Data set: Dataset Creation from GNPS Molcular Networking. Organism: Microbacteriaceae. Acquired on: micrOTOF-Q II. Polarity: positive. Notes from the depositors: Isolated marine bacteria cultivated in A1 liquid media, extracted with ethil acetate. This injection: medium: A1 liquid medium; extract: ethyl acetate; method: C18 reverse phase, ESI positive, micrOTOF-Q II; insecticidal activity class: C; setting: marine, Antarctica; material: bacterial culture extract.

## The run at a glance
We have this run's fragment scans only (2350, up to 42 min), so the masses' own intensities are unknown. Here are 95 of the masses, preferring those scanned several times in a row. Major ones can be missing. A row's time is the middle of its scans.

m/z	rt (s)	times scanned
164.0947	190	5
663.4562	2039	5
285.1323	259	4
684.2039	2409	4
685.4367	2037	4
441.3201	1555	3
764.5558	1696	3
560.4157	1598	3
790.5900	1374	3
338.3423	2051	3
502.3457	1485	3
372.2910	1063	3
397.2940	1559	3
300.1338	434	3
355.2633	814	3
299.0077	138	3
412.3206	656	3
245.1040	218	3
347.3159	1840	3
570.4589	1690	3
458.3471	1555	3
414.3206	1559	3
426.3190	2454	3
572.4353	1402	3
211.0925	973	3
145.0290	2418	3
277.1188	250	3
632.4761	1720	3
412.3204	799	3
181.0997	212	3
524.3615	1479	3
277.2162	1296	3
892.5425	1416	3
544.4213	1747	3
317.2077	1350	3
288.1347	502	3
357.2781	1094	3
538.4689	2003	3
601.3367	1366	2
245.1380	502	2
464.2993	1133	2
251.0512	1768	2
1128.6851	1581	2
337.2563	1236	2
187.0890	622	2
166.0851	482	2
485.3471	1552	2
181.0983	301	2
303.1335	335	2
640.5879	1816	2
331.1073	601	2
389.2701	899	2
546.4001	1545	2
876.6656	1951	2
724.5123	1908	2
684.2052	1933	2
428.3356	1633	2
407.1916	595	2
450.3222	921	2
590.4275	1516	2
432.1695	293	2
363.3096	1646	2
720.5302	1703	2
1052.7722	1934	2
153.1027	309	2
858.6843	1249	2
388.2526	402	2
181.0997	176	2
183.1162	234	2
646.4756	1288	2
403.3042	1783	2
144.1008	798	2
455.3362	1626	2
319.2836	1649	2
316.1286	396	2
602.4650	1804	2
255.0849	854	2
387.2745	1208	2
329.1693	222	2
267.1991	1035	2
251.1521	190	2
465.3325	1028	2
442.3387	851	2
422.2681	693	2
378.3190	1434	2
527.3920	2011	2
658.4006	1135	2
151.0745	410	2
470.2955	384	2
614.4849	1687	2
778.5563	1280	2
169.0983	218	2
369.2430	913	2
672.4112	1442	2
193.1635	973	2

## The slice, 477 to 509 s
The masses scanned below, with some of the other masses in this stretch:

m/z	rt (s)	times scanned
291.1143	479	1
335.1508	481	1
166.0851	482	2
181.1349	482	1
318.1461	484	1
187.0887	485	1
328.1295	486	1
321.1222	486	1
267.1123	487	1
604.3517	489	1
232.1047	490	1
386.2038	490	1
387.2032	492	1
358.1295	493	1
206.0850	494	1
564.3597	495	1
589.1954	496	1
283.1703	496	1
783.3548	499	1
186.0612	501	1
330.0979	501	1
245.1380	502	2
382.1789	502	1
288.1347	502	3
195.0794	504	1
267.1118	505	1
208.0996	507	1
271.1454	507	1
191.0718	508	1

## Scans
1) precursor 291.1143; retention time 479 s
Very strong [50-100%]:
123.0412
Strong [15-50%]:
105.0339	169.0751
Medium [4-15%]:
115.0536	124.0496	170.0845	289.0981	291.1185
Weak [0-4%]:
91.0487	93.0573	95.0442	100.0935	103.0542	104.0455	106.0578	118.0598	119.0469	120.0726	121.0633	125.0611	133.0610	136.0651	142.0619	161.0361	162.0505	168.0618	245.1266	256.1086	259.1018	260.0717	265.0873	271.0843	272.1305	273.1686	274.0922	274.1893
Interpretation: By mass alone: 115.0536 C9H7+. Formula: undetermined. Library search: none.

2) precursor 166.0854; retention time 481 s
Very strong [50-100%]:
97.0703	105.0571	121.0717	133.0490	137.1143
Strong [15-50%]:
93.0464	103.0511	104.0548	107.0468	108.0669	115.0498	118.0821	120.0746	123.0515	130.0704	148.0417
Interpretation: Ion formula probably C9H12NO2+. A better scan would help confirm this. Much of the strong signal is not assigned to this ion.

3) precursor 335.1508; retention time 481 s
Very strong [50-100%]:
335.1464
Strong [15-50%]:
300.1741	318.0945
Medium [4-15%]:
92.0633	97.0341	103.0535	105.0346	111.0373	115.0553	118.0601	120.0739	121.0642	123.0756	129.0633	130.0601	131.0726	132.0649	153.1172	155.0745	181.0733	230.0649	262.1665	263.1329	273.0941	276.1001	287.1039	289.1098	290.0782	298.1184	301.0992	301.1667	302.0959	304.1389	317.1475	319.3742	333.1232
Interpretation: By mass alone: 132.0649 C5H10NO3+, 121.0642 C8H9O+, 103.0535 C8H7+. Formula: undetermined. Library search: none.

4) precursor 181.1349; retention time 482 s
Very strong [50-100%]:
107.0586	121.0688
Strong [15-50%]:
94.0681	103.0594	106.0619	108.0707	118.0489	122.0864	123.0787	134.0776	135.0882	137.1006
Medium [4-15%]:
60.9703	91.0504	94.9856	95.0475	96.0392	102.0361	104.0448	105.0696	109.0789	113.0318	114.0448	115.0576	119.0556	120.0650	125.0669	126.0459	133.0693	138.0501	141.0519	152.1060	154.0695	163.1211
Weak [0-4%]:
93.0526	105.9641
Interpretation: By mass alone: 105.0696 C8H9+. Formula: undetermined. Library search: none.

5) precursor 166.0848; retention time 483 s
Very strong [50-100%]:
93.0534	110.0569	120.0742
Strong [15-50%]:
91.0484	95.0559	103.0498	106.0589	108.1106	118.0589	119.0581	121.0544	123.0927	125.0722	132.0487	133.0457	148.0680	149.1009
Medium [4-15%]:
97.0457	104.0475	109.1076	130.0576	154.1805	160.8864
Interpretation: Formula: undetermined. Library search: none.

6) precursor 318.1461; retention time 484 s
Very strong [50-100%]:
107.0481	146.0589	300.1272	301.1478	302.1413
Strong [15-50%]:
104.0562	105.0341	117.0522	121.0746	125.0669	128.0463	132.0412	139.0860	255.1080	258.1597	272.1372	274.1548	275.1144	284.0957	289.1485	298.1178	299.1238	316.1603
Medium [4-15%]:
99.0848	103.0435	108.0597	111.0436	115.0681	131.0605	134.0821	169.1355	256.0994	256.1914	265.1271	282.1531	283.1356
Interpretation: Precursor loses CO2 to 274.1548. By mass alone: 139.0860 C7H11N2O+, 121.0746 C7H9N2+, 111.0436 C6H7O2+. Formula: undetermined. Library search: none.

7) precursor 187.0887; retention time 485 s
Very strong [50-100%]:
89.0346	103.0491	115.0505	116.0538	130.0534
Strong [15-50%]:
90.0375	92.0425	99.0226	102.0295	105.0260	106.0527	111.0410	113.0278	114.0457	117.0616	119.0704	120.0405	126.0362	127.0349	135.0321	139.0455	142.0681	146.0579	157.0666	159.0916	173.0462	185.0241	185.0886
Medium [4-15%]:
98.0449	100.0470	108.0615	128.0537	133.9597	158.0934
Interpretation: Precursor loses CO to 159.0916. Formula: undetermined. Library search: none.

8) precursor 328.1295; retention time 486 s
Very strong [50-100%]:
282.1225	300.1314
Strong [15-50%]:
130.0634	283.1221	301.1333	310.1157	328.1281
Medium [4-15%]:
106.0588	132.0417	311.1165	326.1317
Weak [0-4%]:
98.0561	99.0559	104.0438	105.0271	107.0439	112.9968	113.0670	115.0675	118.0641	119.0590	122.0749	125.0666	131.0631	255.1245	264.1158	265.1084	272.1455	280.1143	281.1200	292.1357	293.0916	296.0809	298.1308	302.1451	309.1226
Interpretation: C17H18N3O4+; most likely C17H17N3O4 as [M+H]+. No structure assigned.
Peaks: 282.1225: C16H16N3O2+ (loss of CH2O2); 300.1314: C16H18N3O3+ (loss of CO); 310.1157: C17H16N3O3+ (loss of H2O); 328.1281: C17H18N3O4+ (precursor)

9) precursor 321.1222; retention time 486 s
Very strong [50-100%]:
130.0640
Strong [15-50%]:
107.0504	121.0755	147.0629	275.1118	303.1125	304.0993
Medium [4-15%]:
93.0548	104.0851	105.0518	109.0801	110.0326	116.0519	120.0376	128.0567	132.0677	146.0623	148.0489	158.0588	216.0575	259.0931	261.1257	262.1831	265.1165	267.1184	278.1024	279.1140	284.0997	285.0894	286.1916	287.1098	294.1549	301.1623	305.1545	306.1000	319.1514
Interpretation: By mass alone: 130.0640 C9H8N+, 121.0755 C7H9N2+, 93.0548 C3H9O3+. Ranked ion formulas (unconfirmed): C11H21N4O5S+ 0.08. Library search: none.

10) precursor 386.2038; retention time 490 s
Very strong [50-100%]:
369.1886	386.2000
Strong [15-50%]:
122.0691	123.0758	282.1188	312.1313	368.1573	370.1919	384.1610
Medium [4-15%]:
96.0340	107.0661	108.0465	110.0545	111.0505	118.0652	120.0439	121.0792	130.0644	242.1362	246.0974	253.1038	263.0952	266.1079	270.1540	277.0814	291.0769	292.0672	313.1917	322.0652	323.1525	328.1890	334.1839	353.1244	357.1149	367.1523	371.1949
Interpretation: By mass alone: 130.0644 C9H8N+, 118.0652 C8H8N+. Formula: undetermined. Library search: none.

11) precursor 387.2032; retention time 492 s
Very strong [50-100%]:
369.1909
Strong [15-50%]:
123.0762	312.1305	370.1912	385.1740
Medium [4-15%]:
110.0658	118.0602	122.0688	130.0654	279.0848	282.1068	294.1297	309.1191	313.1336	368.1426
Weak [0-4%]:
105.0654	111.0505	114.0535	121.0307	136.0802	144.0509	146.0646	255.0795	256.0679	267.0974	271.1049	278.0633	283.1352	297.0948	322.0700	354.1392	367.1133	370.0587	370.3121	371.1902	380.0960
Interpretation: Ion formula probably C20H27N4O4+.
Peaks: 118.0602: C3H8N3O2+; 123.0762: C3H11N2O3+; 130.0654: C9H8N+; 369.1909: C20H25N4O3+ (loss of H2O)

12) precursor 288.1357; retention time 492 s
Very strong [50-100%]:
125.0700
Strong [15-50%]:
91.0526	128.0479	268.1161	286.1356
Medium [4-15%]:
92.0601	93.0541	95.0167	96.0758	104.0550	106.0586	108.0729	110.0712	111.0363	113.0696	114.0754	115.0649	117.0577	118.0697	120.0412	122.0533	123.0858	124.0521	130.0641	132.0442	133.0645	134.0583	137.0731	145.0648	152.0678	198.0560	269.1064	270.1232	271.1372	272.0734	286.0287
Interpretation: Ion formula probably C15H18N3O3+. A better scan would help confirm this.
Peaks: 93.0541: C3H9O3+ (loss of C12H9N3); 110.0712: C5H8N3+ (loss of C10H10O3); 113.0696: C5H9N2O+ (loss of C10H9NO2); 117.0577: C8H7N+•; 125.0700: C6H9N2O+ (loss of C9H9NO2); 128.0479: C9H6N+ (loss of C6H12N2O3); 130.0641: C9H8N+ (loss of C6H10N2O3); 132.0442: C8H6NO+ (loss of C7H12N2O2); 133.0645: C9H9O+ (loss of C6H9N3O2); 145.0648: C10H9O+ (loss of C5H9N3O2)

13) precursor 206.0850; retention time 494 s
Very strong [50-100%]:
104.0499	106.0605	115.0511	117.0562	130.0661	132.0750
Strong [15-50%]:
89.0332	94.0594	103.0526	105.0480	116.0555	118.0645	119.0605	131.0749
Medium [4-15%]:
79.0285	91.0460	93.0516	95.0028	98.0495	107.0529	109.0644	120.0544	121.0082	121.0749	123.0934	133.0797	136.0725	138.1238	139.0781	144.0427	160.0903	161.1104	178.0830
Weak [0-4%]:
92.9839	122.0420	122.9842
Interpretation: Formula: undetermined. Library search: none.

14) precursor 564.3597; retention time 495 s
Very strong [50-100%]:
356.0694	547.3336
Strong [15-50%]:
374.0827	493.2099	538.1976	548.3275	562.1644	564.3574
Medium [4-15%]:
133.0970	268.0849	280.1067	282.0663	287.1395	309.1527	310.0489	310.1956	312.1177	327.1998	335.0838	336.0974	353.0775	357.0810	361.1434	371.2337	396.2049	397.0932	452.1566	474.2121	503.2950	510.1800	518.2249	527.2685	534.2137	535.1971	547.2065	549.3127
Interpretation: Ion formula C24H54NO13+; adduct and structure open. A better scan would help confirm this.

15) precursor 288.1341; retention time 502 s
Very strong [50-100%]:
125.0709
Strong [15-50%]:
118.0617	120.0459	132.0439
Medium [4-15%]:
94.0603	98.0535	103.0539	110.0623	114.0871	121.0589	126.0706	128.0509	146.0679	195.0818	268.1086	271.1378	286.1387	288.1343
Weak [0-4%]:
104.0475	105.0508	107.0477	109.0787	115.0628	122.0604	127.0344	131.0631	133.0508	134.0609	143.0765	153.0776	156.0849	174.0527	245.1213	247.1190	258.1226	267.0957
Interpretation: Ion formula probably C15H18N3O3+. A better scan would help confirm this.
Peaks: 103.0539: C8H7+ (loss of C7H11N3O3); 125.0709: C6H9N2O+ (loss of C9H9NO2); 132.0439: C8H6NO+ (loss of C7H12N2O2); 288.1343: C15H18N3O3+ (precursor)

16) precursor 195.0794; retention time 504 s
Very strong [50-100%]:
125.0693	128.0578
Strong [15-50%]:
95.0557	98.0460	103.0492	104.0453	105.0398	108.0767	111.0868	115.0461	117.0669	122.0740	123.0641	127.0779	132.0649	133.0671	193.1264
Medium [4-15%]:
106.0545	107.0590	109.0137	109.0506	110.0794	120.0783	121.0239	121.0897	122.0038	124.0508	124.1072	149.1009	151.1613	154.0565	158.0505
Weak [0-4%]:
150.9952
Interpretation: By mass alone: 132.0649 C5H10NO3+, 103.0492 C3H7N2O2+. Formula: undetermined. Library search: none.

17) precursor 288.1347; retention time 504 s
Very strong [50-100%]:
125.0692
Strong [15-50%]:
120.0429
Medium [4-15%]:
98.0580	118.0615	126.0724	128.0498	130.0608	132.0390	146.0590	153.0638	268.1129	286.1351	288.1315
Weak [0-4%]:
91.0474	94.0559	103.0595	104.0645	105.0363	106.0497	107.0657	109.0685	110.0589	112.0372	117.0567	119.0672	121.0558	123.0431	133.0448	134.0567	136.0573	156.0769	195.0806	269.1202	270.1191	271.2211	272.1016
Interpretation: Ion formula probably C15H18N3O3+. A better scan would help confirm this. Much of the strong signal is not assigned to this ion.

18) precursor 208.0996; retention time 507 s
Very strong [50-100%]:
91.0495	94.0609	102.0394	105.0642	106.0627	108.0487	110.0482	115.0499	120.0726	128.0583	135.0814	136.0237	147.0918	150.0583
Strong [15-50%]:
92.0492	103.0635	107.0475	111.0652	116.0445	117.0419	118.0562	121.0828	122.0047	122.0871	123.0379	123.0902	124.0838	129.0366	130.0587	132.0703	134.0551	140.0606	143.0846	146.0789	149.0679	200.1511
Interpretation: Formula: undetermined. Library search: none.

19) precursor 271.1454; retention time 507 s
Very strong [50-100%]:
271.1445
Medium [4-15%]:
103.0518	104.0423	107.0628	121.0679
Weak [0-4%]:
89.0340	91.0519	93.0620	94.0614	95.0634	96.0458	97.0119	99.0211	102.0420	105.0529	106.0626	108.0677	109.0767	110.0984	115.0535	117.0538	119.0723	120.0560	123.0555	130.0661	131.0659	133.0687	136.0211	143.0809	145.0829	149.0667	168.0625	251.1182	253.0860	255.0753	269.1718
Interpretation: By mass alone: 143.0809 C6H11N2O2+, 115.0535 C9H7+. Formula: undetermined. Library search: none.

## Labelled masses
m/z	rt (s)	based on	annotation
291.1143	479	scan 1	not assigned
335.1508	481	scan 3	not assigned
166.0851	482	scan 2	tentatively C9H12NO2+ (the spectrum may be mixed)
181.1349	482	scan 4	not assigned
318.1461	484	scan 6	not assigned
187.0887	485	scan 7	not assigned
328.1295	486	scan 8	probably C17H17N3O4 [M+H]+
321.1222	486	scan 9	not assigned
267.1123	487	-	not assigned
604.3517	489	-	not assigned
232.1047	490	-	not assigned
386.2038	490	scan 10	not assigned
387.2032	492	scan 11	tentatively C20H27N4O4+
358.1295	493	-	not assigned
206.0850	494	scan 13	not assigned
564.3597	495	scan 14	probably C24H54NO13+
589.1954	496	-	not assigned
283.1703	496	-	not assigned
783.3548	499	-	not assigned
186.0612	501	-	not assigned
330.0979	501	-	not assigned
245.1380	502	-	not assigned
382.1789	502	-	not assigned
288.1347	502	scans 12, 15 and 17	tentatively C15H18N3O3+
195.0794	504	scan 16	not assigned
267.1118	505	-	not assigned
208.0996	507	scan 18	not assigned
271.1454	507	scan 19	not assigned
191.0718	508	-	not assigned